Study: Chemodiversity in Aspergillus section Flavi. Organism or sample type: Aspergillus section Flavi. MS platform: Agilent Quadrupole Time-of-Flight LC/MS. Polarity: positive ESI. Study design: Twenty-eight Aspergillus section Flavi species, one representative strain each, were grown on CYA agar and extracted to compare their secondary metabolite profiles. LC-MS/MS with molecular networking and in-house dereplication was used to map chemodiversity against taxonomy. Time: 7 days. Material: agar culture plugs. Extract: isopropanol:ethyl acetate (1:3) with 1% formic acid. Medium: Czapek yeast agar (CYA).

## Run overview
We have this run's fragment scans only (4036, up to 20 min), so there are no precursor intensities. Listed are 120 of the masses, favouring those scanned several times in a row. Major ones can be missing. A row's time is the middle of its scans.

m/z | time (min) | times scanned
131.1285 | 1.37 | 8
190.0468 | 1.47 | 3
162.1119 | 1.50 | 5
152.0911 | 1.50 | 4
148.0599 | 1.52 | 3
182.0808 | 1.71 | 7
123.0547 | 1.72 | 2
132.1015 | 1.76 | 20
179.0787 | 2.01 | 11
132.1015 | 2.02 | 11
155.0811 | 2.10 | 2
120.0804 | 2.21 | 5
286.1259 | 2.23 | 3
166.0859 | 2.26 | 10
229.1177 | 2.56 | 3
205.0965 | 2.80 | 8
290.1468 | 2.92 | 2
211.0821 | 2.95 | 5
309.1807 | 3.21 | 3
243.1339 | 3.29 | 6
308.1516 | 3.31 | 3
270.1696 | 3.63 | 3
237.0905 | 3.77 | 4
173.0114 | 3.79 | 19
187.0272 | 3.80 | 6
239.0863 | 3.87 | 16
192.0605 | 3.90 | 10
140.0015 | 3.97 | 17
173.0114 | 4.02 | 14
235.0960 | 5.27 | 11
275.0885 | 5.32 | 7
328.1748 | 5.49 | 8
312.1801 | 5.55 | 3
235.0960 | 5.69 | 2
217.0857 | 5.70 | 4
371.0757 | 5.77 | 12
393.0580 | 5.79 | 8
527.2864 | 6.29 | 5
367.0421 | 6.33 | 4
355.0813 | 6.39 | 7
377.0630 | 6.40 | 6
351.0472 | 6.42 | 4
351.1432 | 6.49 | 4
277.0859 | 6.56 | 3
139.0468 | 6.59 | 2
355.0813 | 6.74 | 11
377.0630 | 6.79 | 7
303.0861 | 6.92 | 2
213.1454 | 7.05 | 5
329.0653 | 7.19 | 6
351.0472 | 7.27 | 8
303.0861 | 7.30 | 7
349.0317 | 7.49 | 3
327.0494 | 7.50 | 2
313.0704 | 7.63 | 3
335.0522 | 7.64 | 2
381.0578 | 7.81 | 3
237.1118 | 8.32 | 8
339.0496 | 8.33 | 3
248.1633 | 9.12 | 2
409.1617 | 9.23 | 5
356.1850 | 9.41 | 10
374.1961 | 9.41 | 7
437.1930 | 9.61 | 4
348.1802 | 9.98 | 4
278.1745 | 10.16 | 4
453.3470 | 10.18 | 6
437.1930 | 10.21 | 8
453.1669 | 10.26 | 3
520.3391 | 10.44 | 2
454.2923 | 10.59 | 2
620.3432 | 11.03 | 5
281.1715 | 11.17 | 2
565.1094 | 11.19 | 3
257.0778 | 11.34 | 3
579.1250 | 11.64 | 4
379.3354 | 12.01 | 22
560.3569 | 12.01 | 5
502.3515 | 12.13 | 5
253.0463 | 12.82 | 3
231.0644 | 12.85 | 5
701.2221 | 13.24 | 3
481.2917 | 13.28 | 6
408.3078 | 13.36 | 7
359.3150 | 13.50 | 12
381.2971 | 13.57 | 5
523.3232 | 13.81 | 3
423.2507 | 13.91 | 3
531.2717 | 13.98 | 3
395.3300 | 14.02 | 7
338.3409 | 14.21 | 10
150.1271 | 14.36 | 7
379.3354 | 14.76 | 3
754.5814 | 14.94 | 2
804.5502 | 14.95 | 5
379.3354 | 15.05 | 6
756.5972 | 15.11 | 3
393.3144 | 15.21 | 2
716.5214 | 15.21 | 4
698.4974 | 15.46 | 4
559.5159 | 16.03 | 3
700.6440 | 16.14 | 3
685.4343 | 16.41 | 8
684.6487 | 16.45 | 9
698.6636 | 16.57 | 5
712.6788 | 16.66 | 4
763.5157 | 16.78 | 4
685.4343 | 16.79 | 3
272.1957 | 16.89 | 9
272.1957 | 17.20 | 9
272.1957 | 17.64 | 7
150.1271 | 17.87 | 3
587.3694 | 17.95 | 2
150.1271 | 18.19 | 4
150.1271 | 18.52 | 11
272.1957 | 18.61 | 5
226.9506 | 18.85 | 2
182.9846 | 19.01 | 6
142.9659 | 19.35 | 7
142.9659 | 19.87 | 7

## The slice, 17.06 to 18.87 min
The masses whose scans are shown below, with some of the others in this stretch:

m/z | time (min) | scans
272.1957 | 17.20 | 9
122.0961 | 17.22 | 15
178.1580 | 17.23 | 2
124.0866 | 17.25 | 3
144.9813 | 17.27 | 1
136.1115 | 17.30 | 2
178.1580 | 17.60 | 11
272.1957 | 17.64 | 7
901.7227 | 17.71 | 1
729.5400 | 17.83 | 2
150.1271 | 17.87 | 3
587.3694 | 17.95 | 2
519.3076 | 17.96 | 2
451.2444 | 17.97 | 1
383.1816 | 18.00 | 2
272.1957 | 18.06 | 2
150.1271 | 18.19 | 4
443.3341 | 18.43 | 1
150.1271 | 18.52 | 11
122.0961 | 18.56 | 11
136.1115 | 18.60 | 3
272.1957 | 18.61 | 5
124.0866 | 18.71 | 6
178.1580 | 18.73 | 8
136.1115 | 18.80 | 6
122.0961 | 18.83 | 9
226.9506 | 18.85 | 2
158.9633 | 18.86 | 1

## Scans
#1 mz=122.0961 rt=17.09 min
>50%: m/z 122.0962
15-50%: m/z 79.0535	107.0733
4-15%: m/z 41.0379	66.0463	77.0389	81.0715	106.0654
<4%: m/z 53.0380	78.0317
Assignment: Composition C8H12N+; not identified further. (p = 1.00). Class: Pyridines and derivatives.
Annotated peaks: 122.0962 C8H12N+ (precursor); 107.0733 C7H9N+•; 106.0654 C7H8N+ (CH4 lost); 79.0535 C6H7+ (C2H5N lost); 77.0389 C6H5+ (C2H7N lost); 53.0380 C4H5+ (C4H7N lost); 41.0379 C3H5+ (C5H7N lost)

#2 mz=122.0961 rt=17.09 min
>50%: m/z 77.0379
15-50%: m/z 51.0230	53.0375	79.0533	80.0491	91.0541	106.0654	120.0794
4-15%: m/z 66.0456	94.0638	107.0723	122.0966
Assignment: C8H12N+; most likely C8H11N as [M+H]+. No structure assigned. (p = 0.99). Class: Pyridines and derivatives.
Annotated peaks: 122.0966 C8H12N+ (precursor); 106.0654 C7H8N+ (CH4 lost); 91.0541 C7H7+ (CH5N lost); 80.0491 C5H6N+ (C3H6 lost); 79.0533 C6H7+ (C2H5N lost); 77.0379 C6H5+ (C2H7N lost); 51.0230 C4H3+ (C4H9N lost)
Chance of each structure for C8H11N [M+H]+: 2,4,6-Trimethylpyridine, Cc1cc(C)nc(C)c1, p=28%; 2,3,6-trimethylpyridine, Cc1ccc(C)c(C)n1, p=6%; 2,3,5-Trimethylpyridine, Cc1cnc(C)c(C)c1, p=4%; something else, p=62%

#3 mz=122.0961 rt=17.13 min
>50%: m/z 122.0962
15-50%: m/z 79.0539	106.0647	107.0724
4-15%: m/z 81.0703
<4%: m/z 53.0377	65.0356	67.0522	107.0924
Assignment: Composition C8H12N+; not identified further. (p = 1.00). Class: Pyridines and derivatives.
Annotated peaks: 122.0962 C8H12N+ (precursor); 107.0724 C7H9N+•; 106.0647 C7H8N+ (CH4 lost); 81.0703 C6H9+ (C2H3N lost); 79.0539 C6H7+ (C2H5N lost); 53.0377 C4H5+ (C4H7N lost)

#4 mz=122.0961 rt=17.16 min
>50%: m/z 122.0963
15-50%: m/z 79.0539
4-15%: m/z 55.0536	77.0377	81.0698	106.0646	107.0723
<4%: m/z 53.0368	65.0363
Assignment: Composition C8H12N+; not identified further. (p = 1.00). Class: Pyridines and derivatives.
Annotated peaks: 122.0963 C8H12N+ (precursor); 107.0723 C7H9N+•; 106.0646 C7H8N+ (CH4 lost); 81.0698 C6H9+ (C2H3N lost); 79.0539 C6H7+ (C2H5N lost); 77.0377 C6H5+ (C2H7N lost); 55.0536 C4H7+ (C4H5N lost)

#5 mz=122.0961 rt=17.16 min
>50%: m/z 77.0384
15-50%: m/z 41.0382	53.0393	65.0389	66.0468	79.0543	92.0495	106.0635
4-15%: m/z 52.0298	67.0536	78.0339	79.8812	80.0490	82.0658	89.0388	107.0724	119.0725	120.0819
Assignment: C8H12N+; most likely C8H11N as [M+H]+. No structure assigned. (p = 0.97). Class: Pyridines and derivatives.
Annotated peaks: 92.0495 C6H6N+ (C2H6 lost); 82.0658 C5H8N+ (C3H4 lost); 80.0490 C5H6N+ (C3H6 lost); 79.0543 C6H7+ (C2H5N lost); 78.0339 C5H4N+ (C3H8 lost); 77.0384 C6H5+ (C2H7N lost); 67.0536 C5H7+ (C3H5N lost); 65.0389 C5H5+ (C3H7N lost); 53.0393 C4H5+ (C4H7N lost); 41.0382 C3H5+ (C5H7N lost)
Chance of each structure for C8H11N [M+H]+: 2,4,6-Trimethylpyridine, Cc1cc(C)nc(C)c1, p=28%; 2,3,6-trimethylpyridine, Cc1ccc(C)c(C)n1, p=6%; 2,3,5-Trimethylpyridine, Cc1cnc(C)c(C)c1, p=4%; something else, p=62%

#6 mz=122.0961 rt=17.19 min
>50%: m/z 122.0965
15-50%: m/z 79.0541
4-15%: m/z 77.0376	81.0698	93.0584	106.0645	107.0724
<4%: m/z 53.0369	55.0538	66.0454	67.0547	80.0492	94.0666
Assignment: Composition C8H12N+; not identified further. (p = 1.00). Class: Pyridines and derivatives.
Annotated peaks: 122.0965 C8H12N+ (precursor); 107.0724 C7H9N+•; 106.0645 C7H8N+ (CH4 lost); 81.0698 C6H9+ (C2H3N lost); 80.0492 C5H6N+ (C3H6 lost); 79.0541 C6H7+ (C2H5N lost); 77.0376 C6H5+ (C2H7N lost); 67.0547 C5H7+ (C3H5N lost); 55.0538 C4H7+ (C4H5N lost)

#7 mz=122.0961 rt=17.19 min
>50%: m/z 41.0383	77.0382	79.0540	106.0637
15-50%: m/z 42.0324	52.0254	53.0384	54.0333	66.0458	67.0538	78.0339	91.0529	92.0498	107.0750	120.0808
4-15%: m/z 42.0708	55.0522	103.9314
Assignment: C8H12N+; most likely C8H11N as [M+H]+. No structure assigned. (p = 0.96). Class: Pyridines and derivatives.
Annotated peaks: 92.0498 C6H6N+ (C2H6 lost); 79.0540 C6H7+ (C2H5N lost); 78.0339 C5H4N+ (C3H8 lost); 77.0382 C6H5+ (C2H7N lost); 67.0538 C5H7+ (C3H5N lost); 54.0333 C3H4N+ (C5H8 lost); 53.0384 C4H5+ (C4H7N lost); 41.0383 C3H5+ (C5H7N lost)
Chance of each structure for C8H11N [M+H]+: 2,4,6-Trimethylpyridine, Cc1cc(C)nc(C)c1, p=28%; 2,3,6-trimethylpyridine, Cc1ccc(C)c(C)n1, p=6%; 2,3,5-Trimethylpyridine, Cc1cnc(C)c(C)c1, p=4%; something else, p=62%

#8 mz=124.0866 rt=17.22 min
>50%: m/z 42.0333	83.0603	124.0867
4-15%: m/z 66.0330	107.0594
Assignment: Composition C6H10N3+; not identified further. (p = 1.00).
Annotated peaks: 124.0867 C6H10N3+ (precursor); 107.0594 C6H7N2+ (NH3 lost); 83.0603 C4H7N2+ (C2H3N lost); 66.0330 C4H4N+ (C2H6N2 lost); 42.0333 C2H4N+ (C4H6N2 lost)

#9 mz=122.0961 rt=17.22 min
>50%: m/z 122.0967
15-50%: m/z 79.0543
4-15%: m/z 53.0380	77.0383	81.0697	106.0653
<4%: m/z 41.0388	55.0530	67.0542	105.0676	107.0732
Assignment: Composition C8H12N+; not identified further. (p = 1.00). Class: Pyridines and derivatives.
Annotated peaks: 122.0967 C8H12N+ (precursor); 107.0732 C7H9N+•; 106.0653 C7H8N+ (CH4 lost); 81.0697 C6H9+ (C2H3N lost); 79.0543 C6H7+ (C2H5N lost); 77.0383 C6H5+ (C2H7N lost); 67.0542 C5H7+ (C3H5N lost); 53.0380 C4H5+ (C4H7N lost); 41.0388 C3H5+ (C5H7N lost)

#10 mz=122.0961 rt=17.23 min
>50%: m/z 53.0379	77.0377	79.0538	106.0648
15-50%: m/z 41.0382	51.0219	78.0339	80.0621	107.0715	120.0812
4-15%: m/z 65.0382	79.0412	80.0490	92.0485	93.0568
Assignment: Composition C8H12N+; not identified further. (p = 1.00). Class: Pyridines and derivatives.
Annotated peaks: 106.0648 C7H8N+ (CH4 lost); 93.0568 C6H7N+•; 92.0485 C6H6N+ (C2H6 lost); 80.0490 C5H6N+ (C3H6 lost); 79.0538 C6H7+ (C2H5N lost); 79.0412 C5H5N+•; 78.0339 C5H4N+ (C3H8 lost); 77.0377 C6H5+ (C2H7N lost); 65.0382 C5H5+ (C3H7N lost); 53.0379 C4H5+ (C4H7N lost); 51.0219 C4H3+ (C4H9N lost); 41.0382 C3H5+ (C5H7N lost)

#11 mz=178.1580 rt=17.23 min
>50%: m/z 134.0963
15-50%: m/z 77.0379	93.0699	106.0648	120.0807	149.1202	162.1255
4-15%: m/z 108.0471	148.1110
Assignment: C12H20N+; most likely C12H19N as [M+H]+. No structure assigned. (p = 0.85).
Annotated peaks: 149.1202 C10H15N+•; 148.1110 C10H14N+ (C2H6 lost); 134.0963 C9H12N+ (C3H8 lost); 120.0807 C8H10N+ (C4H10 lost); 106.0648 C7H8N+ (C5H12 lost); 93.0699 C7H9+ (C5H11N lost); 77.0379 C6H5+

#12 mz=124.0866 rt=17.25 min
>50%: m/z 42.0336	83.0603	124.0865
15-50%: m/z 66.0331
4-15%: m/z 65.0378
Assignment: Composition C6H10N3+; not identified further. (p = 0.98).
Annotated peaks: 124.0865 C6H10N3+ (precursor); 83.0603 C4H7N2+ (C2H3N lost); 66.0331 C4H4N+ (C2H6N2 lost); 65.0378 C5H5+ (CH5N3 lost); 42.0336 C2H4N+ (C4H6N2 lost)

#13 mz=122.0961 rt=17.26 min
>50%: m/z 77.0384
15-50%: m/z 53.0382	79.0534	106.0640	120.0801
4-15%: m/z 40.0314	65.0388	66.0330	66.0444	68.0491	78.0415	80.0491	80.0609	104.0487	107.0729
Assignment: C8H12N+; most likely C8H11N as [M+H]+. No structure assigned. (p = 0.97). Class: Pyridines and derivatives.
Annotated peaks: 107.0729 C7H9N+•; 106.0640 C7H8N+ (CH4 lost); 80.0491 C5H6N+ (C3H6 lost); 79.0534 C6H7+ (C2H5N lost); 77.0384 C6H5+ (C2H7N lost); 68.0491 C4H6N+ (C4H6 lost); 66.0330 C4H4N+ (C4H8 lost); 65.0388 C5H5+ (C3H7N lost); 53.0382 C4H5+ (C4H7N lost)
Chance of each structure for C8H11N [M+H]+: 2,4,6-Trimethylpyridine, Cc1cc(C)nc(C)c1, p=28%; 2,3,6-trimethylpyridine, Cc1ccc(C)c(C)n1, p=6%; 2,3,5-Trimethylpyridine, Cc1cnc(C)c(C)c1, p=4%; something else, p=62%

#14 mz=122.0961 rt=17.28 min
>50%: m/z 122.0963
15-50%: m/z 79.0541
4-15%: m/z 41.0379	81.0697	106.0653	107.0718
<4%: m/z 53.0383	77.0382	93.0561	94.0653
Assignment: Composition C8H12N+; not identified further. (p = 1.00). Class: Pyridines and derivatives.
Annotated peaks: 122.0963 C8H12N+ (precursor); 106.0653 C7H8N+ (CH4 lost); 94.0653 C6H8N+ (C2H4 lost); 81.0697 C6H9+ (C2H3N lost); 79.0541 C6H7+ (C2H5N lost); 77.0382 C6H5+ (C2H7N lost); 53.0383 C4H5+ (C4H7N lost); 41.0379 C3H5+ (C5H7N lost)

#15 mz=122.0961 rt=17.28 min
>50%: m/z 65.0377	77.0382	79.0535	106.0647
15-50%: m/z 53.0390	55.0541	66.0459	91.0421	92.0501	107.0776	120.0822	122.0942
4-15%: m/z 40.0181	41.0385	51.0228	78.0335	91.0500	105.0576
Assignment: C8H12N+; most likely C8H11N as [M+H]+. No structure assigned. (p = 0.97). Class: Pyridines and derivatives.
Annotated peaks: 106.0647 C7H8N+ (CH4 lost); 92.0501 C6H6N+ (C2H6 lost); 79.0535 C6H7+ (C2H5N lost); 78.0335 C5H4N+ (C3H8 lost); 77.0382 C6H5+ (C2H7N lost); 65.0377 C5H5+ (C3H7N lost); 55.0541 C4H7+ (C4H5N lost); 53.0390 C4H5+ (C4H7N lost); 51.0228 C4H3+ (C4H9N lost); 41.0385 C3H5+ (C5H7N lost); 40.0181 C2H2N+ (C6H10 lost)
Chance of each structure for C8H11N [M+H]+: 2,4,6-Trimethylpyridine, Cc1cc(C)nc(C)c1, p=28%; 2,3,6-trimethylpyridine, Cc1ccc(C)c(C)n1, p=6%; 2,3,5-Trimethylpyridine, Cc1cnc(C)c(C)c1, p=4%; something else, p=62%

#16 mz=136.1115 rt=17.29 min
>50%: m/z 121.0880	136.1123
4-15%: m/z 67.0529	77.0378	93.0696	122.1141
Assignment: Composition C9H14N+; not identified further. (p = 1.00).
Annotated peaks: 136.1123 C9H14N+ (precursor); 121.0880 C8H11N+•; 93.0696 C7H9+ (C2H5N lost); 77.0378 C6H5+ (C3H9N lost)

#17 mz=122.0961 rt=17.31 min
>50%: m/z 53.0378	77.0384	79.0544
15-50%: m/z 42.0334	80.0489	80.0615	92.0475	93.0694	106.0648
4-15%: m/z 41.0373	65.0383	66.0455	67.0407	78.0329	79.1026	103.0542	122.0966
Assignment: Composition C8H12N+; not identified further. (p = 1.00). Class: Pyridines and derivatives.
Annotated peaks: 122.0966 C8H12N+ (precursor); 106.0648 C7H8N+ (CH4 lost); 93.0694 C7H9+ (CH3N lost); 80.0489 C5H6N+ (C3H6 lost); 79.0544 C6H7+ (C2H5N lost); 78.0329 C5H4N+ (C3H8 lost); 77.0384 C6H5+ (C2H7N lost); 65.0383 C5H5+ (C3H7N lost); 53.0378 C4H5+ (C4H7N lost); 42.0334 C2H4N+ (C6H8 lost)

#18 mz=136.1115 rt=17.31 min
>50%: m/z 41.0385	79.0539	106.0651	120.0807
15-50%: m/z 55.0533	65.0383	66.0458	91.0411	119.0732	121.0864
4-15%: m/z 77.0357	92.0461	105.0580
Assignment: Composition C9H14N+; not identified further. (p = 1.00).
Annotated peaks: 120.0807 C8H10N+ (CH4 lost); 106.0651 C7H8N+ (C2H6 lost); 79.0539 C6H7+ (C3H7N lost); 65.0383 C5H5+ (C4H9N lost); 55.0533 C4H7+ (C5H7N lost); 41.0385 C3H5+ (C6H9N lost)

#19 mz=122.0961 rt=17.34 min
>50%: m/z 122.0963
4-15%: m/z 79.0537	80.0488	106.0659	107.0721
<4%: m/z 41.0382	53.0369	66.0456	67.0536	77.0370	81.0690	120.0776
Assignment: C8H12N+; most likely C8H11N as [M+H]+. No structure assigned. (p = 0.97). Class: Pyridines and derivatives.
Annotated peaks: 122.0963 C8H12N+ (precursor); 107.0721 C7H9N+•; 106.0659 C7H8N+ (CH4 lost); 81.0690 C6H9+ (C2H3N lost); 80.0488 C5H6N+ (C3H6 lost); 79.0537 C6H7+ (C2H5N lost); 67.0536 C5H7+ (C3H5N lost); 41.0382 C3H5+ (C5H7N lost)
Chance of each structure for C8H11N [M+H]+: 2,4,6-Trimethylpyridine, Cc1cc(C)nc(C)c1, p=48%; 2,3,6-trimethylpyridine, Cc1ccc(C)c(C)n1, p=6%; something else, p=46%

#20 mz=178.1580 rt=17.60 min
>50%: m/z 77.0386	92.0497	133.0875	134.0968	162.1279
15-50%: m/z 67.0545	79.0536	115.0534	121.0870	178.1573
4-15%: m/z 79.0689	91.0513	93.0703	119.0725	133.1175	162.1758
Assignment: C12H20N+; most likely C12H19N as [M+H]+. No structure assigned. (p = 0.94).
Annotated peaks: 178.1573 C12H20N+ (precursor); 162.1279 C11H16N+ (CH4 lost); 134.0968 C9H12N+ (C3H8 lost); 93.0703 C7H9+ (C5H11N lost); 92.0497 C6H6N+ (C6H14 lost); 79.0536 C6H7+ (C6H13N lost); 77.0386 C6H5+; 67.0545 C5H7+

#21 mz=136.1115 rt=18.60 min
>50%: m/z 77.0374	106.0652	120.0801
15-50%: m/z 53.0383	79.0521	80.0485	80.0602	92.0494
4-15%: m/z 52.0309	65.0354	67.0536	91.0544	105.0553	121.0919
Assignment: Composition C9H14N+; not identified further. (p = 1.00).
Annotated peaks: 120.0801 C8H10N+ (CH4 lost); 106.0652 C7H8N+ (C2H6 lost); 92.0494 C6H6N+ (C3H8 lost); 91.0544 C7H7+ (C2H7N lost); 80.0485 C5H6N+ (C4H8 lost); 67.0536 C5H7+ (C4H7N lost); 53.0383 C4H5+ (C5H9N lost)

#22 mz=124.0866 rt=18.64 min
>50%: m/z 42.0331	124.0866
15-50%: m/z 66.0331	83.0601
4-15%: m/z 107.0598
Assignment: Composition C6H10N3+; not identified further. (p = 1.00).
Annotated peaks: 124.0866 C6H10N3+ (precursor); 107.0598 C6H7N2+ (NH3 lost); 83.0601 C4H7N2+ (C2H3N lost); 66.0331 C4H4N+ (C2H6N2 lost); 42.0331 C2H4N+ (C4H6N2 lost)

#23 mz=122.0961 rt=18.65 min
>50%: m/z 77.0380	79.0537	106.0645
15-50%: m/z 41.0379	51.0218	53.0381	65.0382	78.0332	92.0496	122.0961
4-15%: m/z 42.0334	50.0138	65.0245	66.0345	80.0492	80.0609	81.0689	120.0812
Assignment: C8H12N+; most likely C8H11N as [M+H]+. No structure assigned. (p = 0.98). Class: Pyridines and derivatives.
Annotated peaks: 122.0961 C8H12N+ (precursor); 106.0645 C7H8N+ (CH4 lost); 92.0496 C6H6N+ (C2H6 lost); 81.0689 C6H9+ (C2H3N lost); 80.0492 C5H6N+ (C3H6 lost); 79.0537 C6H7+ (C2H5N lost); 78.0332 C5H4N+ (C3H8 lost); 77.0380 C6H5+ (C2H7N lost); 66.0345 C4H4N+ (C4H8 lost); 65.0382 C5H5+ (C3H7N lost); 53.0381 C4H5+ (C4H7N lost); 42.0334 C2H4N+ (C6H8 lost); 41.0379 C3H5+ (C5H7N lost)
Chance of each structure for C8H11N [M+H]+: 2,4,6-Trimethylpyridine, Cc1cc(C)nc(C)c1, p=28%; 2,3,6-trimethylpyridine, Cc1ccc(C)c(C)n1, p=6%; 2,3,5-Trimethylpyridine, Cc1cnc(C)c(C)c1, p=4%; something else, p=62%

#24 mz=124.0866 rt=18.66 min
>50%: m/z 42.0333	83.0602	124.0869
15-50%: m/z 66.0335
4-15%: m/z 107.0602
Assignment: Composition C6H10N3+; not identified further. (p = 1.00).
Annotated peaks: 124.0869 C6H10N3+ (precursor); 107.0602 C6H7N2+ (NH3 lost); 83.0602 C4H7N2+ (C2H3N lost); 66.0335 C4H4N+ (C2H6N2 lost); 42.0333 C2H4N+ (C4H6N2 lost)

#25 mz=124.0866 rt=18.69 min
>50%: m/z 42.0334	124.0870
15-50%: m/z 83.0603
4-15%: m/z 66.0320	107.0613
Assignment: Composition C6H10N3+; not identified further. (p = 1.00).
Annotated peaks: 124.0870 C6H10N3+ (precursor); 83.0603 C4H7N2+ (C2H3N lost); 42.0334 C2H4N+ (C4H6N2 lost)

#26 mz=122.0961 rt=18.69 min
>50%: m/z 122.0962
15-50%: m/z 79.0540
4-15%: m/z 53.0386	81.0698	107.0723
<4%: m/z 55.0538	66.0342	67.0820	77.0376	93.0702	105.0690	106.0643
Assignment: Composition C8H12N+; not identified further. (p = 1.00). Class: Pyridines and derivatives.
Annotated peaks: 122.0962 C8H12N+ (precursor); 107.0723 C7H9N+•; 106.0643 C7H8N+ (CH4 lost); 105.0690 C8H9+ (NH3 lost); 93.0702 C7H9+ (CH3N lost); 81.0698 C6H9+ (C2H3N lost); 79.0540 C6H7+ (C2H5N lost); 77.0376 C6H5+ (C2H7N lost); 66.0342 C4H4N+ (C4H8 lost); 55.0538 C4H7+ (C4H5N lost); 53.0386 C4H5+ (C4H7N lost)

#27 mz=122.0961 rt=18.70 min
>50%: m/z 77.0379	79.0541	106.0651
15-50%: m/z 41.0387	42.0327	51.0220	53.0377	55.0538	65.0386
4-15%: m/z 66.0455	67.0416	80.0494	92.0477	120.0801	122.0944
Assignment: C8H12N+; most likely C8H11N as [M+H]+. No structure assigned. (p = 0.99). Class: Pyridines and derivatives.
Annotated peaks: 106.0651 C7H8N+ (CH4 lost); 80.0494 C5H6N+ (C3H6 lost); 79.0541 C6H7+ (C2H5N lost); 77.0379 C6H5+ (C2H7N lost); 65.0386 C5H5+ (C3H7N lost); 55.0538 C4H7+ (C4H5N lost); 53.0377 C4H5+ (C4H7N lost); 51.0220 C4H3+ (C4H9N lost); 41.0387 C3H5+ (C5H7N lost)
Chance of each structure for C8H11N [M+H]+: 2,4,6-Trimethylpyridine, Cc1cc(C)nc(C)c1, p=28%; 2,3,6-trimethylpyridine, Cc1ccc(C)c(C)n1, p=6%; 2,3,5-Trimethylpyridine, Cc1cnc(C)c(C)c1, p=4%; something else, p=62%

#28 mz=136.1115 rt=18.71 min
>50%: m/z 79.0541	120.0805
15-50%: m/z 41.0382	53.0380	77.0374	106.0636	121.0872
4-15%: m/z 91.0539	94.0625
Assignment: Composition C9H14N+; not identified further. (p = 1.00).
Annotated peaks: 120.0805 C8H10N+ (CH4 lost); 91.0539 C7H7+ (C2H7N lost); 79.0541 C6H7+ (C3H7N lost); 53.0380 C4H5+ (C5H9N lost); 41.0382 C3H5+ (C6H9N lost)

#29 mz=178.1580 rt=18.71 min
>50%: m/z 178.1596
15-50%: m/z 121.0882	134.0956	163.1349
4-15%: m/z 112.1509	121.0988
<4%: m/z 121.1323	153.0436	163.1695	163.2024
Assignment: C12H20N+; most likely C12H19N as [M+H]+. No structure assigned. (p = 0.93).
Annotated peaks: 178.1596 C12H20N+ (precursor); 163.1349 C11H17N+•; 134.0956 C9H12N+ (C3H8 lost); 121.0882 C8H11N+•
Chance of each structure for C12H19N [M+H]+: 4-butyl-N,N-dimethylaniline, CCCCc1ccc(N(C)C)cc1, p=17%; 1-methyl-5-propan-2-yl-2-propylidenepyridine, CCC=C1C=CC(C(C)C)=CN1C, p=9%; 5-ethyl-N-methyl-2-propan-2-ylaniline, CCc1ccc(C(C)C)c(NC)c1, p=5%; something else, p=69%

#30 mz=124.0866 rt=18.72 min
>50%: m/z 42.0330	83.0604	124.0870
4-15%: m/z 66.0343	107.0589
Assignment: Composition C6H10N3+; not identified further. (p = 1.00).
Annotated peaks: 124.0870 C6H10N3+ (precursor); 83.0604 C4H7N2+ (C2H3N lost); 66.0343 C4H4N+ (C2H6N2 lost); 42.0330 C2H4N+ (C4H6N2 lost)

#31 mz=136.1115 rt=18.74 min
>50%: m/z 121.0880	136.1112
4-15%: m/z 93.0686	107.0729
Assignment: Composition C9H14N+; not identified further. (p = 1.00).
Annotated peaks: 136.1112 C9H14N+ (precursor); 121.0880 C8H11N+•

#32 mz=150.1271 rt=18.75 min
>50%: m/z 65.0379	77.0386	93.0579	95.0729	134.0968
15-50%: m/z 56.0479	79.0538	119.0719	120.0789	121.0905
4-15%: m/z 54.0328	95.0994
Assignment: Composition C10H16N+; not identified further. (p = 0.99).
Annotated peaks: 134.0968 C9H12N+ (CH4 lost); 93.0579 C6H7N+•; 79.0538 C6H7+ (C4H9N lost); 77.0386 C6H5+ (C4H11N lost); 65.0379 C5H5+ (C5H11N lost); 54.0328 C3H4N+ (C7H12 lost)

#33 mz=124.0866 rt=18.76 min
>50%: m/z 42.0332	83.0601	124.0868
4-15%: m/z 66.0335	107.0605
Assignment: Composition C6H10N3+; not identified further. (p = 1.00).
Annotated peaks: 124.0868 C6H10N3+ (precursor); 107.0605 C6H7N2+ (NH3 lost); 83.0601 C4H7N2+ (C2H3N lost); 66.0335 C4H4N+ (C2H6N2 lost); 42.0332 C2H4N+ (C4H6N2 lost)

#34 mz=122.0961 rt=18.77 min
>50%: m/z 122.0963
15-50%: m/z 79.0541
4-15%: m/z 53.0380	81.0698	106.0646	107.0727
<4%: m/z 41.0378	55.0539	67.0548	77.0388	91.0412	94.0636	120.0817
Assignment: C8H12N+; most likely C8H11N as [M+H]+. No structure assigned. (p = 0.99). Class: Pyridines and derivatives.
Annotated peaks: 122.0963 C8H12N+ (precursor); 107.0727 C7H9N+•; 106.0646 C7H8N+ (CH4 lost); 81.0698 C6H9+ (C2H3N lost); 79.0541 C6H7+ (C2H5N lost); 77.0388 C6H5+ (C2H7N lost); 67.0548 C5H7+ (C3H5N lost); 55.0539 C4H7+ (C4H5N lost); 53.0380 C4H5+ (C4H7N lost); 41.0378 C3H5+ (C5H7N lost)
Chance of each structure for C8H11N [M+H]+: 2,4,6-Trimethylpyridine, Cc1cc(C)nc(C)c1, p=48%; 2,3,6-trimethylpyridine, Cc1ccc(C)c(C)n1, p=6%; something else, p=46%

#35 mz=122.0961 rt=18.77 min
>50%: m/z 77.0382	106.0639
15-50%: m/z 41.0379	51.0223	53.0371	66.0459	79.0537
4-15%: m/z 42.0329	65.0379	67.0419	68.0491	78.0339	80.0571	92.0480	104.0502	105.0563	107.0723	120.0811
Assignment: Composition C8H12N+; not identified further. (p = 1.00). Class: Pyridines and derivatives.
Annotated peaks: 79.0537 C6H7+ (C2H5N lost); 78.0339 C5H4N+ (C3H8 lost); 77.0382 C6H5+ (C2H7N lost); 65.0379 C5H5+ (C3H7N lost); 51.0223 C4H3+ (C4H9N lost); 42.0329 C2H4N+ (C6H8 lost); 41.0379 C3H5+ (C5H7N lost)

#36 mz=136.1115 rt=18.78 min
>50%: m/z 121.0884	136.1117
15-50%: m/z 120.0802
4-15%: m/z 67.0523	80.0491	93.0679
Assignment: Composition C9H14N+; not identified further. (p = 1.00).
Annotated peaks: 136.1117 C9H14N+ (precursor); 121.0884 C8H11N+•; 120.0802 C8H10N+ (CH4 lost); 80.0491 C5H6N+ (C4H8 lost)

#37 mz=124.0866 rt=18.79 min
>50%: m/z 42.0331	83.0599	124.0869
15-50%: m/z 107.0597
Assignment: Composition C6H10N3+; not identified further. (p = 1.00).
Annotated peaks: 124.0869 C6H10N3+ (precursor); 107.0597 C6H7N2+ (NH3 lost); 83.0599 C4H7N2+ (C2H3N lost); 42.0331 C2H4N+ (C4H6N2 lost)

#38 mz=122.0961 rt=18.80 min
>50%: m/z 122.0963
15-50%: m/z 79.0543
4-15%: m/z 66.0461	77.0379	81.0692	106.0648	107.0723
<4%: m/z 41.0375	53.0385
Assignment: Composition C8H12N+; not identified further. (p = 1.00). Class: Pyridines and derivatives.
Annotated peaks: 122.0963 C8H12N+ (precursor); 107.0723 C7H9N+•; 106.0648 C7H8N+ (CH4 lost); 81.0692 C6H9+ (C2H3N lost); 79.0543 C6H7+ (C2H5N lost); 77.0379 C6H5+ (C2H7N lost); 53.0385 C4H5+ (C4H7N lost)

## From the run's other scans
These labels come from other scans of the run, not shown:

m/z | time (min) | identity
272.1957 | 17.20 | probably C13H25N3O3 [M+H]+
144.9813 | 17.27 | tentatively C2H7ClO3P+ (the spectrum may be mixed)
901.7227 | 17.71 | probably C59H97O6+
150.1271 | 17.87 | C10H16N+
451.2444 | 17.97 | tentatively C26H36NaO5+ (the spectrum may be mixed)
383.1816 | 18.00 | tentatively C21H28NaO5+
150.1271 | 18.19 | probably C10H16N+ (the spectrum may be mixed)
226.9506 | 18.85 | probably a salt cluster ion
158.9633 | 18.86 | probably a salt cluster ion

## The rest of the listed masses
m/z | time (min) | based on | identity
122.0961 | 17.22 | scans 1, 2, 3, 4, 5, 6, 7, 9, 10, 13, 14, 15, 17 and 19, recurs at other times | probably C8H11N [M+H]+ (perhaps background, or a peak's tail)
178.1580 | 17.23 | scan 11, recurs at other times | probably C12H19N [M+H]+ (perhaps background, or a peak's tail)
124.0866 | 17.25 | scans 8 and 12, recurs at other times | C6H10N3+ (perhaps background, or a peak's tail)
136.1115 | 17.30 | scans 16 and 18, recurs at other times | C9H14N+ (perhaps background, or a peak's tail)
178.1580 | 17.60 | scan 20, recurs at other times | probably C12H19N [M+H]+ (perhaps background, or a peak's tail)
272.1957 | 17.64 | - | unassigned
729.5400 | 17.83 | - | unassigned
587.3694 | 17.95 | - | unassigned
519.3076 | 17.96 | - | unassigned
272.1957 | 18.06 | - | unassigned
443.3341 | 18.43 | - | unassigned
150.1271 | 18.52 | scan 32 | C10H16N+
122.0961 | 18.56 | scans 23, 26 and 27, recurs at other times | probably C8H11N [M+H]+ (perhaps background, or a peak's tail)
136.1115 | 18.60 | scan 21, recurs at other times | C9H14N+ (perhaps background, or a peak's tail)
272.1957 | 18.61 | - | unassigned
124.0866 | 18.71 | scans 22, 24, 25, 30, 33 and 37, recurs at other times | C6H10N3+ (perhaps background, or a peak's tail)
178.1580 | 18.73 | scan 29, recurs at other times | probably C12H19N [M+H]+ (perhaps background, or a peak's tail)
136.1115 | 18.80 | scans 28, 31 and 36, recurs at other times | C9H14N+ (perhaps background, or a peak's tail)
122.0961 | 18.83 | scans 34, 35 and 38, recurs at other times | probably C8H11N [M+H]+ (perhaps background, or a peak's tail)